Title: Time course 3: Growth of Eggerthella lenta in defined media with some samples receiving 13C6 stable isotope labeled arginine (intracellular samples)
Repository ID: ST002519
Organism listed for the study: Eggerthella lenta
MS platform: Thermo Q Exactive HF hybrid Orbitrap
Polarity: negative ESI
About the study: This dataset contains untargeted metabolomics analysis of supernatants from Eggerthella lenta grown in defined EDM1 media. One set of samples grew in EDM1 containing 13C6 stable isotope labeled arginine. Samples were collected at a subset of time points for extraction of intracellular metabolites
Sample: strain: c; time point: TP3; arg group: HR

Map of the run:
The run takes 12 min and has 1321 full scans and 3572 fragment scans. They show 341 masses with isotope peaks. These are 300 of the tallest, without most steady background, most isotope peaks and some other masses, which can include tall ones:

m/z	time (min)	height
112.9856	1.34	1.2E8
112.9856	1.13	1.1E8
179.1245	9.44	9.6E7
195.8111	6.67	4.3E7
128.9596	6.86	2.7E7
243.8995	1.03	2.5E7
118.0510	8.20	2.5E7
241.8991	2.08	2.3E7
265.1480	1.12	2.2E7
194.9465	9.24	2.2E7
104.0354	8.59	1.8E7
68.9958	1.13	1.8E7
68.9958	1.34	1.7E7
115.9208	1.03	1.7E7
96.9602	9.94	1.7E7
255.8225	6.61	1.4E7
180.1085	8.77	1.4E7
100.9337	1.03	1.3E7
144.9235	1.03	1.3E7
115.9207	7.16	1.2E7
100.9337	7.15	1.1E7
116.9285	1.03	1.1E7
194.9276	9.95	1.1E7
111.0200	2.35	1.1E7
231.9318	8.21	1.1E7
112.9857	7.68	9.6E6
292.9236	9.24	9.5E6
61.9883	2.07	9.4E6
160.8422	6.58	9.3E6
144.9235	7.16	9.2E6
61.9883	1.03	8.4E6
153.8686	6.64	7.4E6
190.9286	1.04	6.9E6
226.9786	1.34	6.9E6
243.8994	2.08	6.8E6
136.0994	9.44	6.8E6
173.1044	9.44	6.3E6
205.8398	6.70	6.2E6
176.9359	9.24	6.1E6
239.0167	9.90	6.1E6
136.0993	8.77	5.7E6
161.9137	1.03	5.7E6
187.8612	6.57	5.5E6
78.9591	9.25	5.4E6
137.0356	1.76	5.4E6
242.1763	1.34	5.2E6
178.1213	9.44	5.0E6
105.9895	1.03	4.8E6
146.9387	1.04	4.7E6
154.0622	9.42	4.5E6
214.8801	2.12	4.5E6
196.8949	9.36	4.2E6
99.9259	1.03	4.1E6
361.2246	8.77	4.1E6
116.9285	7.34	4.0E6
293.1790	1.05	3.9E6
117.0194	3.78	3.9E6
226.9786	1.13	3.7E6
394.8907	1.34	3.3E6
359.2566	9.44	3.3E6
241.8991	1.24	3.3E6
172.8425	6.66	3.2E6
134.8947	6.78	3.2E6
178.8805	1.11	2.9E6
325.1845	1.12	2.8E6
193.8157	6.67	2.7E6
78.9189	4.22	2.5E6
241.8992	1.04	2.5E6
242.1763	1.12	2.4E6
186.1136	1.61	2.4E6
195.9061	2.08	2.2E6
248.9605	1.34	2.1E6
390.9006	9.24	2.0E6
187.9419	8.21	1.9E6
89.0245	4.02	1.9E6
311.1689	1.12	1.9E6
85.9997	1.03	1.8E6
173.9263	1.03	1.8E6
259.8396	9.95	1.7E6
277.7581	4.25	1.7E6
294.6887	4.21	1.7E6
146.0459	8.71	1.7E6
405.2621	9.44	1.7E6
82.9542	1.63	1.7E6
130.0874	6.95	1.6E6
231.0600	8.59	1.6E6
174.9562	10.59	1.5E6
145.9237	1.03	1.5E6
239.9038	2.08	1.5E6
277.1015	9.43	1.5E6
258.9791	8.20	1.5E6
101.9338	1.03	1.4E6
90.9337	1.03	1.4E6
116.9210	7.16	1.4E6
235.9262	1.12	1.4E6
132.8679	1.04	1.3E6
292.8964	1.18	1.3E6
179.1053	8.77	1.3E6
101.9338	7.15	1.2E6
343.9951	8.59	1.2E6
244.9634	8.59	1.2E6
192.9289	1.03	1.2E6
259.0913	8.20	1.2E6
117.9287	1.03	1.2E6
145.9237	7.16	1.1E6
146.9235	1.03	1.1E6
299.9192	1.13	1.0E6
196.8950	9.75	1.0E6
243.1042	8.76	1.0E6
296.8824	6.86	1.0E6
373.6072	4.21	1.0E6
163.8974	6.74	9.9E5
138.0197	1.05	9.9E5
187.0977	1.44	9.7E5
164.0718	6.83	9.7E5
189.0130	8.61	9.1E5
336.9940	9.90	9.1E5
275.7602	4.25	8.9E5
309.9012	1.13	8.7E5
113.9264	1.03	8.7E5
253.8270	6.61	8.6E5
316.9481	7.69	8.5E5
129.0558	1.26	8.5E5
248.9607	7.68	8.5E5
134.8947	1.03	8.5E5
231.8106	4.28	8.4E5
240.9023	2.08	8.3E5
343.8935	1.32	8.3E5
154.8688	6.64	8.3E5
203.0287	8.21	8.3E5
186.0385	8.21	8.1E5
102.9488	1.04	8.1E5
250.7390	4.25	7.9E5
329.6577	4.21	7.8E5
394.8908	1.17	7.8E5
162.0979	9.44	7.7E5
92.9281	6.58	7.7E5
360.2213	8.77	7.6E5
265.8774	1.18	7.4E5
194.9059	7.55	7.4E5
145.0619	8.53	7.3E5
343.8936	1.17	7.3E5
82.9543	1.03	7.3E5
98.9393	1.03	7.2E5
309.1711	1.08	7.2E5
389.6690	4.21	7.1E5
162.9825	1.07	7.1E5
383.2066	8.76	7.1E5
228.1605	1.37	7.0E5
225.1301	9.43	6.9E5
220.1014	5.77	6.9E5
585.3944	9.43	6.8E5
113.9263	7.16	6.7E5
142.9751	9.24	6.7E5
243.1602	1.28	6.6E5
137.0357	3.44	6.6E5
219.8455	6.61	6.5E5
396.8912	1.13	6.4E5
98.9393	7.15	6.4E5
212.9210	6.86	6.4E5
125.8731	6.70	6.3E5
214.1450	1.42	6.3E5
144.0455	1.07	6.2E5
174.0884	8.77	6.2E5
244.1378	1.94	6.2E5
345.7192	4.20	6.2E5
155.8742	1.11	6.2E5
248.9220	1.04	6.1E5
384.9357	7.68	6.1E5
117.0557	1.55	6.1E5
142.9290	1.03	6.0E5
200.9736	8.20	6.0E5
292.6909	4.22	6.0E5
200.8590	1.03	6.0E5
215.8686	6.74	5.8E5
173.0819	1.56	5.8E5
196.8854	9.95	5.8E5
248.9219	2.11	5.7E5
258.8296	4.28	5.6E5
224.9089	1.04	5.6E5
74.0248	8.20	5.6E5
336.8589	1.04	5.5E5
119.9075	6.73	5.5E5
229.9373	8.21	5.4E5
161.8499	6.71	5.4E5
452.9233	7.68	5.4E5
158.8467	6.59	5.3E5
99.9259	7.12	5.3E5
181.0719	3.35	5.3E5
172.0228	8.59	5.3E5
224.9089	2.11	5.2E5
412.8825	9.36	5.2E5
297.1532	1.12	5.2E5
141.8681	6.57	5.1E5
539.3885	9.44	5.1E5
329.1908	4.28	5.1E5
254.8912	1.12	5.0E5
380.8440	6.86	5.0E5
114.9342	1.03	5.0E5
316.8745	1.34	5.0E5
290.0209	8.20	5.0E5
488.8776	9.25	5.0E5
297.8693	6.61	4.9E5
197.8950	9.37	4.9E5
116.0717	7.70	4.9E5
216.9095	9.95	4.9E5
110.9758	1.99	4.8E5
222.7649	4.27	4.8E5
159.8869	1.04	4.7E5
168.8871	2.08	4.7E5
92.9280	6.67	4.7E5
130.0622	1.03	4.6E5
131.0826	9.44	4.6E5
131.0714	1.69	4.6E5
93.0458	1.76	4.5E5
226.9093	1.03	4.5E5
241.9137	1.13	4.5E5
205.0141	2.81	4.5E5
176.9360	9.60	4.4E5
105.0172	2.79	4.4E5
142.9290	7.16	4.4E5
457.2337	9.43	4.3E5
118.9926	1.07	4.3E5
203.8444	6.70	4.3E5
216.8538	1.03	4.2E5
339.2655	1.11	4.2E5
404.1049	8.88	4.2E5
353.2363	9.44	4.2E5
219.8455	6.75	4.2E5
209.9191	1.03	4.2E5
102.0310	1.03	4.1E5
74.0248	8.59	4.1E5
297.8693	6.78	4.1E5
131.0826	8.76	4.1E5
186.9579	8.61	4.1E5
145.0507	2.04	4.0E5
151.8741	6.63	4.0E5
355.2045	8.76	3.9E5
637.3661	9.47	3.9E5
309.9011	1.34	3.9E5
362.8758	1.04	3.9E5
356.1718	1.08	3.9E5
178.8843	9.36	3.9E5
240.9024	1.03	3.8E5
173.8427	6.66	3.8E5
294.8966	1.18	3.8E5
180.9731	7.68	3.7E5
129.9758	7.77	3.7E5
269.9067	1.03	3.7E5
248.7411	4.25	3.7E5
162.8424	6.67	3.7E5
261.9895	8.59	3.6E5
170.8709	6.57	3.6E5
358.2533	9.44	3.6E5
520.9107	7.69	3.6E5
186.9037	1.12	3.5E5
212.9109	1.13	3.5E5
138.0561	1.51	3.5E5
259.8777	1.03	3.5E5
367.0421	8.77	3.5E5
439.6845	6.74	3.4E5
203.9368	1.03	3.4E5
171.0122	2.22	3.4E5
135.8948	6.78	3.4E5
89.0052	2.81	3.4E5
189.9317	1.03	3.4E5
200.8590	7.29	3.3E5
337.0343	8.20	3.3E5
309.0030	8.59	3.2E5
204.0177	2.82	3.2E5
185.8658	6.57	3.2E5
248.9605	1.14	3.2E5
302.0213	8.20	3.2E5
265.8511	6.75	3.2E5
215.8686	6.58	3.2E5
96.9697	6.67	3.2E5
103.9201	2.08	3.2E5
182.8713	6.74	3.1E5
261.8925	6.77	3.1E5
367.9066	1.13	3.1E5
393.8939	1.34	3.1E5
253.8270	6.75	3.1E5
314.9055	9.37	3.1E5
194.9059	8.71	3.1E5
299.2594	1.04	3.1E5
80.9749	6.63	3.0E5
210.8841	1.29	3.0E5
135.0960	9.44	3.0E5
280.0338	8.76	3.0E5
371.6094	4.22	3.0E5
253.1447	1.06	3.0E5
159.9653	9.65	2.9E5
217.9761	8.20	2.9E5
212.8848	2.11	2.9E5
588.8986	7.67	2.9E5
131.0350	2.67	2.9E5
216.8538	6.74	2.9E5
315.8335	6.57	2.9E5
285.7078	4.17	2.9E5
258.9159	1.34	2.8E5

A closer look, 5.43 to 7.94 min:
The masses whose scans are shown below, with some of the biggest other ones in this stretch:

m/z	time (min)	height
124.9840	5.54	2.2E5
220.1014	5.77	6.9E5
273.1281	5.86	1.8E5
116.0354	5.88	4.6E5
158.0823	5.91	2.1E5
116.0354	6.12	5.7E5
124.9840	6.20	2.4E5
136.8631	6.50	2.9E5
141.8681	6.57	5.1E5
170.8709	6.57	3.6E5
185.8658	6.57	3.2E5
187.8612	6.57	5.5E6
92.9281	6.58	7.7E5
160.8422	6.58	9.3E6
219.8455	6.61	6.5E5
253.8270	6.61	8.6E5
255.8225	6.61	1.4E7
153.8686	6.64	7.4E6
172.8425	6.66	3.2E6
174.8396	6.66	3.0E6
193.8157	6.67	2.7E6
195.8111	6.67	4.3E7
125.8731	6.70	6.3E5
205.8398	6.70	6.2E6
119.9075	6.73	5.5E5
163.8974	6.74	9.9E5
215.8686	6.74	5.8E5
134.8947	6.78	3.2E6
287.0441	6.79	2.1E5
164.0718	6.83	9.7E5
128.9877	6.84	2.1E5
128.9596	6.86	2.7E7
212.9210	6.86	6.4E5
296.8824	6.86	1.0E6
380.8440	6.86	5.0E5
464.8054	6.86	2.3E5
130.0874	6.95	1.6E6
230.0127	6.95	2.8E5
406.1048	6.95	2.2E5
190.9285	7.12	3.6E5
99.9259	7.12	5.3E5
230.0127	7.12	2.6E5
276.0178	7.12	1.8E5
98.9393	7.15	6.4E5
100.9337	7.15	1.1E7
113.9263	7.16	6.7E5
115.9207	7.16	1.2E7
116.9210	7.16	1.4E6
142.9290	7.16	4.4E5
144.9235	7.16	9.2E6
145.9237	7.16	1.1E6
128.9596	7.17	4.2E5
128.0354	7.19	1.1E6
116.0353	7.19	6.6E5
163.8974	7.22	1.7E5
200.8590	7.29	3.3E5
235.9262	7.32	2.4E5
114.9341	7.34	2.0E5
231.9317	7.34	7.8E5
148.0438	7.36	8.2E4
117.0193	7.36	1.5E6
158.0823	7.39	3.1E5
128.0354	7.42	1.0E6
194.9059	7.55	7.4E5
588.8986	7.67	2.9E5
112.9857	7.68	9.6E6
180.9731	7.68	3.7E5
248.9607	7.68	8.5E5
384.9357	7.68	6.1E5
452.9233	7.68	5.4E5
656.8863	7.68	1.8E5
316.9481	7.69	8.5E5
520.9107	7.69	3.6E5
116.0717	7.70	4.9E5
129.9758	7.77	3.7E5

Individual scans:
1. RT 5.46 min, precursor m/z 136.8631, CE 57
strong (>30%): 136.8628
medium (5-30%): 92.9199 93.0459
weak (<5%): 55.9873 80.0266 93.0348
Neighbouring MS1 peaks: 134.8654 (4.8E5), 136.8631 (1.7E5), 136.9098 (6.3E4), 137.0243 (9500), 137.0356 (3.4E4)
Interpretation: Not annotated.

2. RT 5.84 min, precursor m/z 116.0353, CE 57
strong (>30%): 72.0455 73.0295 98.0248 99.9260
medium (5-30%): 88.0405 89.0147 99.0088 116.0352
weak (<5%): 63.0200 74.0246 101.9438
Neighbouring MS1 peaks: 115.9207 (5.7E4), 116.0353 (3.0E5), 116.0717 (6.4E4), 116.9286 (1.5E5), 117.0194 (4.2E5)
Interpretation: Ion formula C4H6NO3-; adduct and structure open.
Fragment ions: 116.0352: precursor | 99.0088: C4H3O3- loss of NH3 | 98.0248: C4H4NO2- loss of H2O | 88.0405: C3H6NO2- loss of CO | 74.0246: C2H4NO2- loss of C2H2O | 73.0295: C3H5O2- loss of HNCO | 72.0455: C3H6NO- loss of CO2

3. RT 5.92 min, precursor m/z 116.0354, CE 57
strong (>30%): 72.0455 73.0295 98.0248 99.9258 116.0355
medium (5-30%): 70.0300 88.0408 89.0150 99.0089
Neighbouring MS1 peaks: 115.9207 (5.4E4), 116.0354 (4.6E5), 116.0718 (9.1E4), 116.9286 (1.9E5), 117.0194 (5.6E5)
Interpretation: Ion formula C4H6NO3-; adduct and structure open.
Fragment ions: 116.0355: precursor | 99.0089: C4H3O3- loss of NH3 | 98.0248: C4H4NO2- loss of H2O | 88.0408: C3H6NO2- loss of CO | 73.0295: C3H5O2- loss of HNCO | 72.0455: C3H6NO- loss of CO2 | 70.0300: C3H4NO- loss of CH2O2

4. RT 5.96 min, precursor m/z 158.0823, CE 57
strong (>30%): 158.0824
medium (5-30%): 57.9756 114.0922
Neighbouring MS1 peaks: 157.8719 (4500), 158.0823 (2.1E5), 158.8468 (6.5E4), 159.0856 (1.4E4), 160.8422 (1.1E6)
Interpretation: Ion C7H12NO3-, likely [M-H]- of C7H13NO3; structure open.
Structure candidates for C7H13NO3 [M-H]-, most likely first: 3-amino-5-methyl-2-oxohexanoic acid, CC(C)CC(N)C(=O)C(=O)O, p=9% | 2-(2-methylbutylamino)-2-oxoacetic acid, CCC(C)CNC(=O)C(=O)O, p=8% | 2-(2,2-dimethylpropanoylamino)acetic acid, CC(C)(C)C(=O)NCC(=O)O, p=6% | none of these, p=77%
Fragment ions: 158.0824: precursor | 114.0922: C6H12NO- loss of CO2

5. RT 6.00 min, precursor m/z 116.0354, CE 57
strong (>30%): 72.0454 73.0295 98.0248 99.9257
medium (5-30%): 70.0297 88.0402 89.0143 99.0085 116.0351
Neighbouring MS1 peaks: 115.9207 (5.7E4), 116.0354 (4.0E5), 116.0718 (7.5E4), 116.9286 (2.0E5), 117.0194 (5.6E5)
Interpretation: Ion formula C4H6NO3-; adduct and structure open.
Fragment ions: 116.0351: precursor | 99.0085: C4H3O3- loss of NH3 | 98.0248: C4H4NO2- loss of H2O | 88.0402: C3H6NO2- loss of CO | 73.0295: C3H5O2- loss of HNCO | 72.0454: C3H6NO- loss of CO2 | 70.0297: C3H4NO- loss of CH2O2

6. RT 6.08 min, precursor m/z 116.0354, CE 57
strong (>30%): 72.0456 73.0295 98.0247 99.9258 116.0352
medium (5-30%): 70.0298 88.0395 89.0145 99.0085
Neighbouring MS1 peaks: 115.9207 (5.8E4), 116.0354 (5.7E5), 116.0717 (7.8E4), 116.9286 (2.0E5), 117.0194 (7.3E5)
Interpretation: Ion formula C4H6NO3-; adduct and structure open.
Fragment ions: 116.0352: precursor | 99.0085: C4H3O3- loss of NH3 | 98.0247: C4H4NO2- loss of H2O | 88.0395: C3H6NO2- loss of CO | 73.0295: C3H5O2- loss of HNCO | 72.0456: C3H6NO- loss of CO2 | 70.0298: C3H4NO- loss of CH2O2

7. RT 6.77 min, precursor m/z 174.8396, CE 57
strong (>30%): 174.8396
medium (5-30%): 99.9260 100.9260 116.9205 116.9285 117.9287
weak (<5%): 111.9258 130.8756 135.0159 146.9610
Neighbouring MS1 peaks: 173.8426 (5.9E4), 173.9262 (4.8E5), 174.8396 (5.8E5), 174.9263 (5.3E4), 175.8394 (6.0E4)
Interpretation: Reads as inorganic or metal-containing ion.

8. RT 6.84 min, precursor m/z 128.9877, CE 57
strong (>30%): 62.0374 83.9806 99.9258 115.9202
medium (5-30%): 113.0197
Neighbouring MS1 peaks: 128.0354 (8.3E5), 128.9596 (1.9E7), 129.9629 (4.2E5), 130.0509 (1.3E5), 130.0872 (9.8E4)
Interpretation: Reads as inorganic or metal-containing ion. The spectrum may be mixed.

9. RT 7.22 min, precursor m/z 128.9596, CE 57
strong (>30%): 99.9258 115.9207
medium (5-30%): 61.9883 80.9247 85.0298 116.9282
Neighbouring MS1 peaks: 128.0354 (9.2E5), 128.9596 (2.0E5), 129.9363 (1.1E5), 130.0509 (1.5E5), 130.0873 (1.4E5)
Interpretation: Reads as inorganic or metal-containing ion.

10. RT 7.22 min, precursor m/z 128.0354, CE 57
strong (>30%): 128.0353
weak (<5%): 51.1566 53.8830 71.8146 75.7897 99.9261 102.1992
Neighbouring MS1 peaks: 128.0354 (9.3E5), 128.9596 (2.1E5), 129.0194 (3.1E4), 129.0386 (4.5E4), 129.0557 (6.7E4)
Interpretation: Ion formula C5H6NO3-; adduct and structure open. This scan alone may not settle the call.

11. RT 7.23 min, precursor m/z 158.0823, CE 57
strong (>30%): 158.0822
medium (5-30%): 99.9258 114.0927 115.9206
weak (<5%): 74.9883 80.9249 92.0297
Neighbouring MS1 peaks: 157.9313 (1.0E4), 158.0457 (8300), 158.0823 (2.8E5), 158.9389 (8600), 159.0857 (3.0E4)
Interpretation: Ion C7H12NO3-, likely [M-H]- of C7H13NO3; structure open.

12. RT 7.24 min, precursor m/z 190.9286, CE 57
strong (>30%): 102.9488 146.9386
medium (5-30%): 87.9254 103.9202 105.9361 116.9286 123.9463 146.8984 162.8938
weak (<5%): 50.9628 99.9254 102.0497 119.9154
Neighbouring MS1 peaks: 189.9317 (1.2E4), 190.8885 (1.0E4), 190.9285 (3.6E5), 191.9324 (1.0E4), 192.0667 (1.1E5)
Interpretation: Reads as inorganic or metal-containing ion.

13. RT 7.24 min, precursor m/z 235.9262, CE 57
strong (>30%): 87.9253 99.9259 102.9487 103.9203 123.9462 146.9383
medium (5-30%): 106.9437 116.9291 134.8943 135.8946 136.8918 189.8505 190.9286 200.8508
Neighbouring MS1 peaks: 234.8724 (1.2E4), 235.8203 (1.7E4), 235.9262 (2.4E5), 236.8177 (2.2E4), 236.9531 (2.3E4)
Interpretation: Reads as inorganic or metal-containing ion.

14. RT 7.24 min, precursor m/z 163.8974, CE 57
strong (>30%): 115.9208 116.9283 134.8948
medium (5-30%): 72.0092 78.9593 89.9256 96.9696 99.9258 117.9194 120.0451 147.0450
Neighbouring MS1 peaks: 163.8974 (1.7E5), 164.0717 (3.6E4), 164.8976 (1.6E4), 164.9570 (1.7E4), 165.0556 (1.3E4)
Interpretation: Reads as inorganic or metal-containing ion.

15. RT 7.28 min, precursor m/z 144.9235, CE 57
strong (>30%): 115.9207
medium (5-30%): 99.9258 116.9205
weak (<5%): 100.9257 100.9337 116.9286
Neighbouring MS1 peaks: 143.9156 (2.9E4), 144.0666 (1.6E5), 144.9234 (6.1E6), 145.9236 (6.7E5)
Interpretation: Reads as inorganic or metal-containing ion.

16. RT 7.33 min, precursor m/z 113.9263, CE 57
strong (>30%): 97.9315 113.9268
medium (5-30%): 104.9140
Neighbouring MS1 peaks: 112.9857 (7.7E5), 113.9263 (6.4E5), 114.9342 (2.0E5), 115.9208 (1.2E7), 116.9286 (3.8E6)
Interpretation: Reads as inorganic or metal-containing ion. This scan alone may not settle the call.

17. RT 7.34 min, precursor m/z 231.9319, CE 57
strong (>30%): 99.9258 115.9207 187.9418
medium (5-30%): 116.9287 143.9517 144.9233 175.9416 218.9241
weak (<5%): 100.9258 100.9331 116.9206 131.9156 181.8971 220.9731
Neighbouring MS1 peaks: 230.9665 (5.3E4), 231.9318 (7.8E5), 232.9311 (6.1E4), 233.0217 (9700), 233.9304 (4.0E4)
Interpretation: Reads as inorganic or metal-containing ion.

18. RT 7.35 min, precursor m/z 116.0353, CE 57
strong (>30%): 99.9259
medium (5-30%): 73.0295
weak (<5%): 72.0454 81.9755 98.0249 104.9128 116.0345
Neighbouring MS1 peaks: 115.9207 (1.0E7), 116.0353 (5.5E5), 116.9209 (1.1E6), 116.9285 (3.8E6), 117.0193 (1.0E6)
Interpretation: Ion formula C4H6NO3-; adduct and structure open. Some main peaks are unassigned, so the spectrum may be mixed. The spectrum may be mixed.

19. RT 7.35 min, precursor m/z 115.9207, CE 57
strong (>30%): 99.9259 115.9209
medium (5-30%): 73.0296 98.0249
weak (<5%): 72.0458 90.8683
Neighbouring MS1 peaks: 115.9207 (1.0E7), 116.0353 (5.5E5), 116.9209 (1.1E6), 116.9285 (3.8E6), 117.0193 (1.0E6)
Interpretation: Unknown.

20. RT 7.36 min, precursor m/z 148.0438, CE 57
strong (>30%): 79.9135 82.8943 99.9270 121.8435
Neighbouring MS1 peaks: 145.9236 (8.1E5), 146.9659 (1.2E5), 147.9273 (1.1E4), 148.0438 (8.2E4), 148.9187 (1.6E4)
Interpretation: Best ion formula, uncertain: C5H10NO2S-. Some main peaks are unassigned, so the spectrum may be mixed.

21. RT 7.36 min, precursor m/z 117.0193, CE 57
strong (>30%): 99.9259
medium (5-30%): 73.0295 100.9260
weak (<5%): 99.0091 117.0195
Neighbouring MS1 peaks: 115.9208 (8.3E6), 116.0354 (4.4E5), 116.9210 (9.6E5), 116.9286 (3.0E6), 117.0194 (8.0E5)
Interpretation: Ion formula C4H5O4-; adduct and structure open. The spectrum may be mixed.

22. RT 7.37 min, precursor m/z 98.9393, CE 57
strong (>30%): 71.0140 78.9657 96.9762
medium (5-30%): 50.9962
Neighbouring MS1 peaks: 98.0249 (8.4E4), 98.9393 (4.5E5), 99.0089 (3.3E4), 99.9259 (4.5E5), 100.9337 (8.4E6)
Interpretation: Reads as inorganic or metal-containing ion.

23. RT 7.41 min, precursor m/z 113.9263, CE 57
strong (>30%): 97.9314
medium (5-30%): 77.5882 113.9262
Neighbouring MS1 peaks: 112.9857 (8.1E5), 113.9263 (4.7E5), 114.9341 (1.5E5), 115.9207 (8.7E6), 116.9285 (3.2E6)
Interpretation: Reads as inorganic or metal-containing ion. This scan alone may not settle the call.

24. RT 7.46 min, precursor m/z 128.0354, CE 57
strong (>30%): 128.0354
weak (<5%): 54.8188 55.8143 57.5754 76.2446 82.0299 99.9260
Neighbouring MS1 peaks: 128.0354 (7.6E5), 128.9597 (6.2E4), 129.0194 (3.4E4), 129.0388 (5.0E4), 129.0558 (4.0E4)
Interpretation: Ion formula C5H6NO3-; adduct and structure open. This scan alone may not settle the call.

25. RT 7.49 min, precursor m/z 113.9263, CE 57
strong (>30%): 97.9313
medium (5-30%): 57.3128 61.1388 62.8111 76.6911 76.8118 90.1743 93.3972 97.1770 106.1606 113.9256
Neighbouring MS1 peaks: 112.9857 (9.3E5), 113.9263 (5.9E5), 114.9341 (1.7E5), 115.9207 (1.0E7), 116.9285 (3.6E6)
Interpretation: Reads as inorganic or metal-containing ion. This scan alone may not settle the call.

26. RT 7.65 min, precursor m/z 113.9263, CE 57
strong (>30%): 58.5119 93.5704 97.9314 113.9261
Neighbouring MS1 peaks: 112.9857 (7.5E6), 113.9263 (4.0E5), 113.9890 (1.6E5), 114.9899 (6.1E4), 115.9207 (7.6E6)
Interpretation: Reads as inorganic or metal-containing ion. This scan alone may not settle the call.

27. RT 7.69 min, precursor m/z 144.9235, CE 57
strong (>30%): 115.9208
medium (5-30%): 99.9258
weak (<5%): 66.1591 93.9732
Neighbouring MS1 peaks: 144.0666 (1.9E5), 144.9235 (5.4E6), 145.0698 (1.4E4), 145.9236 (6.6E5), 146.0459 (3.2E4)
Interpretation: Reads as inorganic or metal-containing ion. This scan alone may not settle the call.

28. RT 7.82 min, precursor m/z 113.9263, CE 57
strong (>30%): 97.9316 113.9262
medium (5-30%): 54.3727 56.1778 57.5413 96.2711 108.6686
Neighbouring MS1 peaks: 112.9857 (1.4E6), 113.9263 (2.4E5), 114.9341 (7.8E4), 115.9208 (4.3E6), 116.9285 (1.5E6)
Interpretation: Reads as inorganic or metal-containing ion. This scan alone may not settle the call.

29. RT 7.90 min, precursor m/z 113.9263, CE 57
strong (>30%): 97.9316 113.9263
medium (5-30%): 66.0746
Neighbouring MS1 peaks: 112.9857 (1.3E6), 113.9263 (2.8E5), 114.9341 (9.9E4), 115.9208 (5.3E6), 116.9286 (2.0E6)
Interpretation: Reads as inorganic or metal-containing ion. This scan alone may not settle the call.

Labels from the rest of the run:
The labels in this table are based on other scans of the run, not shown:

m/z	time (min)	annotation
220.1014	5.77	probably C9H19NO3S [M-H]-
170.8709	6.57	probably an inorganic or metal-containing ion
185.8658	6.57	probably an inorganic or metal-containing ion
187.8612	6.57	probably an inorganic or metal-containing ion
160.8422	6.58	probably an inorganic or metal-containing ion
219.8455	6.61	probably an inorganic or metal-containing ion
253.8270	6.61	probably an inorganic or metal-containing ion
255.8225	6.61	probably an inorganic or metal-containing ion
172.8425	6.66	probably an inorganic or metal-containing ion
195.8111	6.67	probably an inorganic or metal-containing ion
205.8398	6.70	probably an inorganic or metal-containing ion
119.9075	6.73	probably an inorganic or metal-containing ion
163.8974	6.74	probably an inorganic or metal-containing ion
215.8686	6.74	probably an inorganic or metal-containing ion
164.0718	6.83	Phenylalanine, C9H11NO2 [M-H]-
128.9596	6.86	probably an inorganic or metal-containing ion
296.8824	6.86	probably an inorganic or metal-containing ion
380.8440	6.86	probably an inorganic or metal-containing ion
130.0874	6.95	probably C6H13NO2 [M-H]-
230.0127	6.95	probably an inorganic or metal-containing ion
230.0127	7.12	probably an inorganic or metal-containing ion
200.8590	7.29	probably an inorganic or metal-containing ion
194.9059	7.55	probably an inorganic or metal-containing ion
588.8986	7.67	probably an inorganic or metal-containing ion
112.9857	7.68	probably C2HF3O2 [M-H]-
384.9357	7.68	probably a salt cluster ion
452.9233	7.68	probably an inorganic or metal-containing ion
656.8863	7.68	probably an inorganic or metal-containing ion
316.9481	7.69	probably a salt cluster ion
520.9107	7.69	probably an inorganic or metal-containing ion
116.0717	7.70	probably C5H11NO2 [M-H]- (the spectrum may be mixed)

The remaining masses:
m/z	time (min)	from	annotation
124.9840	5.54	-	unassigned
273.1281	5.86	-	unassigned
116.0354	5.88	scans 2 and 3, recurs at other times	C4H6NO3- (perhaps background, or a peak's tail)
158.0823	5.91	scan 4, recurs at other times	probably C7H13NO3 [M-H]- (perhaps background, or a peak's tail)
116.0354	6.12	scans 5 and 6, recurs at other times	C4H6NO3- (perhaps background, or a peak's tail)
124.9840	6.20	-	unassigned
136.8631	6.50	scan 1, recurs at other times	unassigned (perhaps background, or a peak's tail)
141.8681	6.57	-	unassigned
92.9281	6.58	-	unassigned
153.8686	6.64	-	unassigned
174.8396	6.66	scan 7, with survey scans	probably an isotope peak of 172.8425
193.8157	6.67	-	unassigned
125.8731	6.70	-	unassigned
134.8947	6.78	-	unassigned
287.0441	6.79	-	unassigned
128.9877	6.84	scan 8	probably an inorganic or metal-containing ion
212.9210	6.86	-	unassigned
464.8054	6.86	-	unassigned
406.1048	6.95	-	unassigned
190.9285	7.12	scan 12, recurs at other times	probably an inorganic or metal-containing ion (perhaps background, or a peak's tail)
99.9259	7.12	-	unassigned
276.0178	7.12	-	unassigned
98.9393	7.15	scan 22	probably an inorganic or metal-containing ion
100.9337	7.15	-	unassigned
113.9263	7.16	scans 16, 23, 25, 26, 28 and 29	probably an inorganic or metal-containing ion
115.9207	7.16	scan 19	unassigned
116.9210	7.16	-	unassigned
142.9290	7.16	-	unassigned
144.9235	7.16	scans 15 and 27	probably an inorganic or metal-containing ion
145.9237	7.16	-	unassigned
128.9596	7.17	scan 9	probably an inorganic or metal-containing ion
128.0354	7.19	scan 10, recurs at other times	probably C5H6NO3- (perhaps background, or a peak's tail)
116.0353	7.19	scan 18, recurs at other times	probably C4H6NO3- (the spectrum may be mixed) (perhaps background, or a peak's tail)
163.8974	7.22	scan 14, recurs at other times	probably an inorganic or metal-containing ion (perhaps background, or a peak's tail)
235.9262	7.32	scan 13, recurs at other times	probably an inorganic or metal-containing ion (perhaps background, or a peak's tail)
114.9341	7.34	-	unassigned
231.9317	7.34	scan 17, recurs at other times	probably an inorganic or metal-containing ion (perhaps background, or a peak's tail)
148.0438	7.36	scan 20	tentatively C5H10NO2S- (the spectrum may be mixed)
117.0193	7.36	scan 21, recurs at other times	probably C4H5O4- (the spectrum may be mixed) (perhaps background, or a peak's tail)
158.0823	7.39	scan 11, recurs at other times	probably C7H13NO3 [M-H]- (perhaps background, or a peak's tail)
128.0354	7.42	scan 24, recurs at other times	probably C5H6NO3- (perhaps background, or a peak's tail)
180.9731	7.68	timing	probably [M-H+HCOONa]- of the molecule that gives 112.9857 (C2HF3O2)
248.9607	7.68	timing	probably [2M+Na-2H]- of the molecule that gives 112.9857 (C2HF3O2)
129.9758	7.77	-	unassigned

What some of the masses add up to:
- At 7.68 min, 3 masses probably come from one molecule, C2HF3O2: 112.9857 [M-H]-, 180.9731 [M-H+HCOONa]- and 248.9607 [2M+Na-2H]-.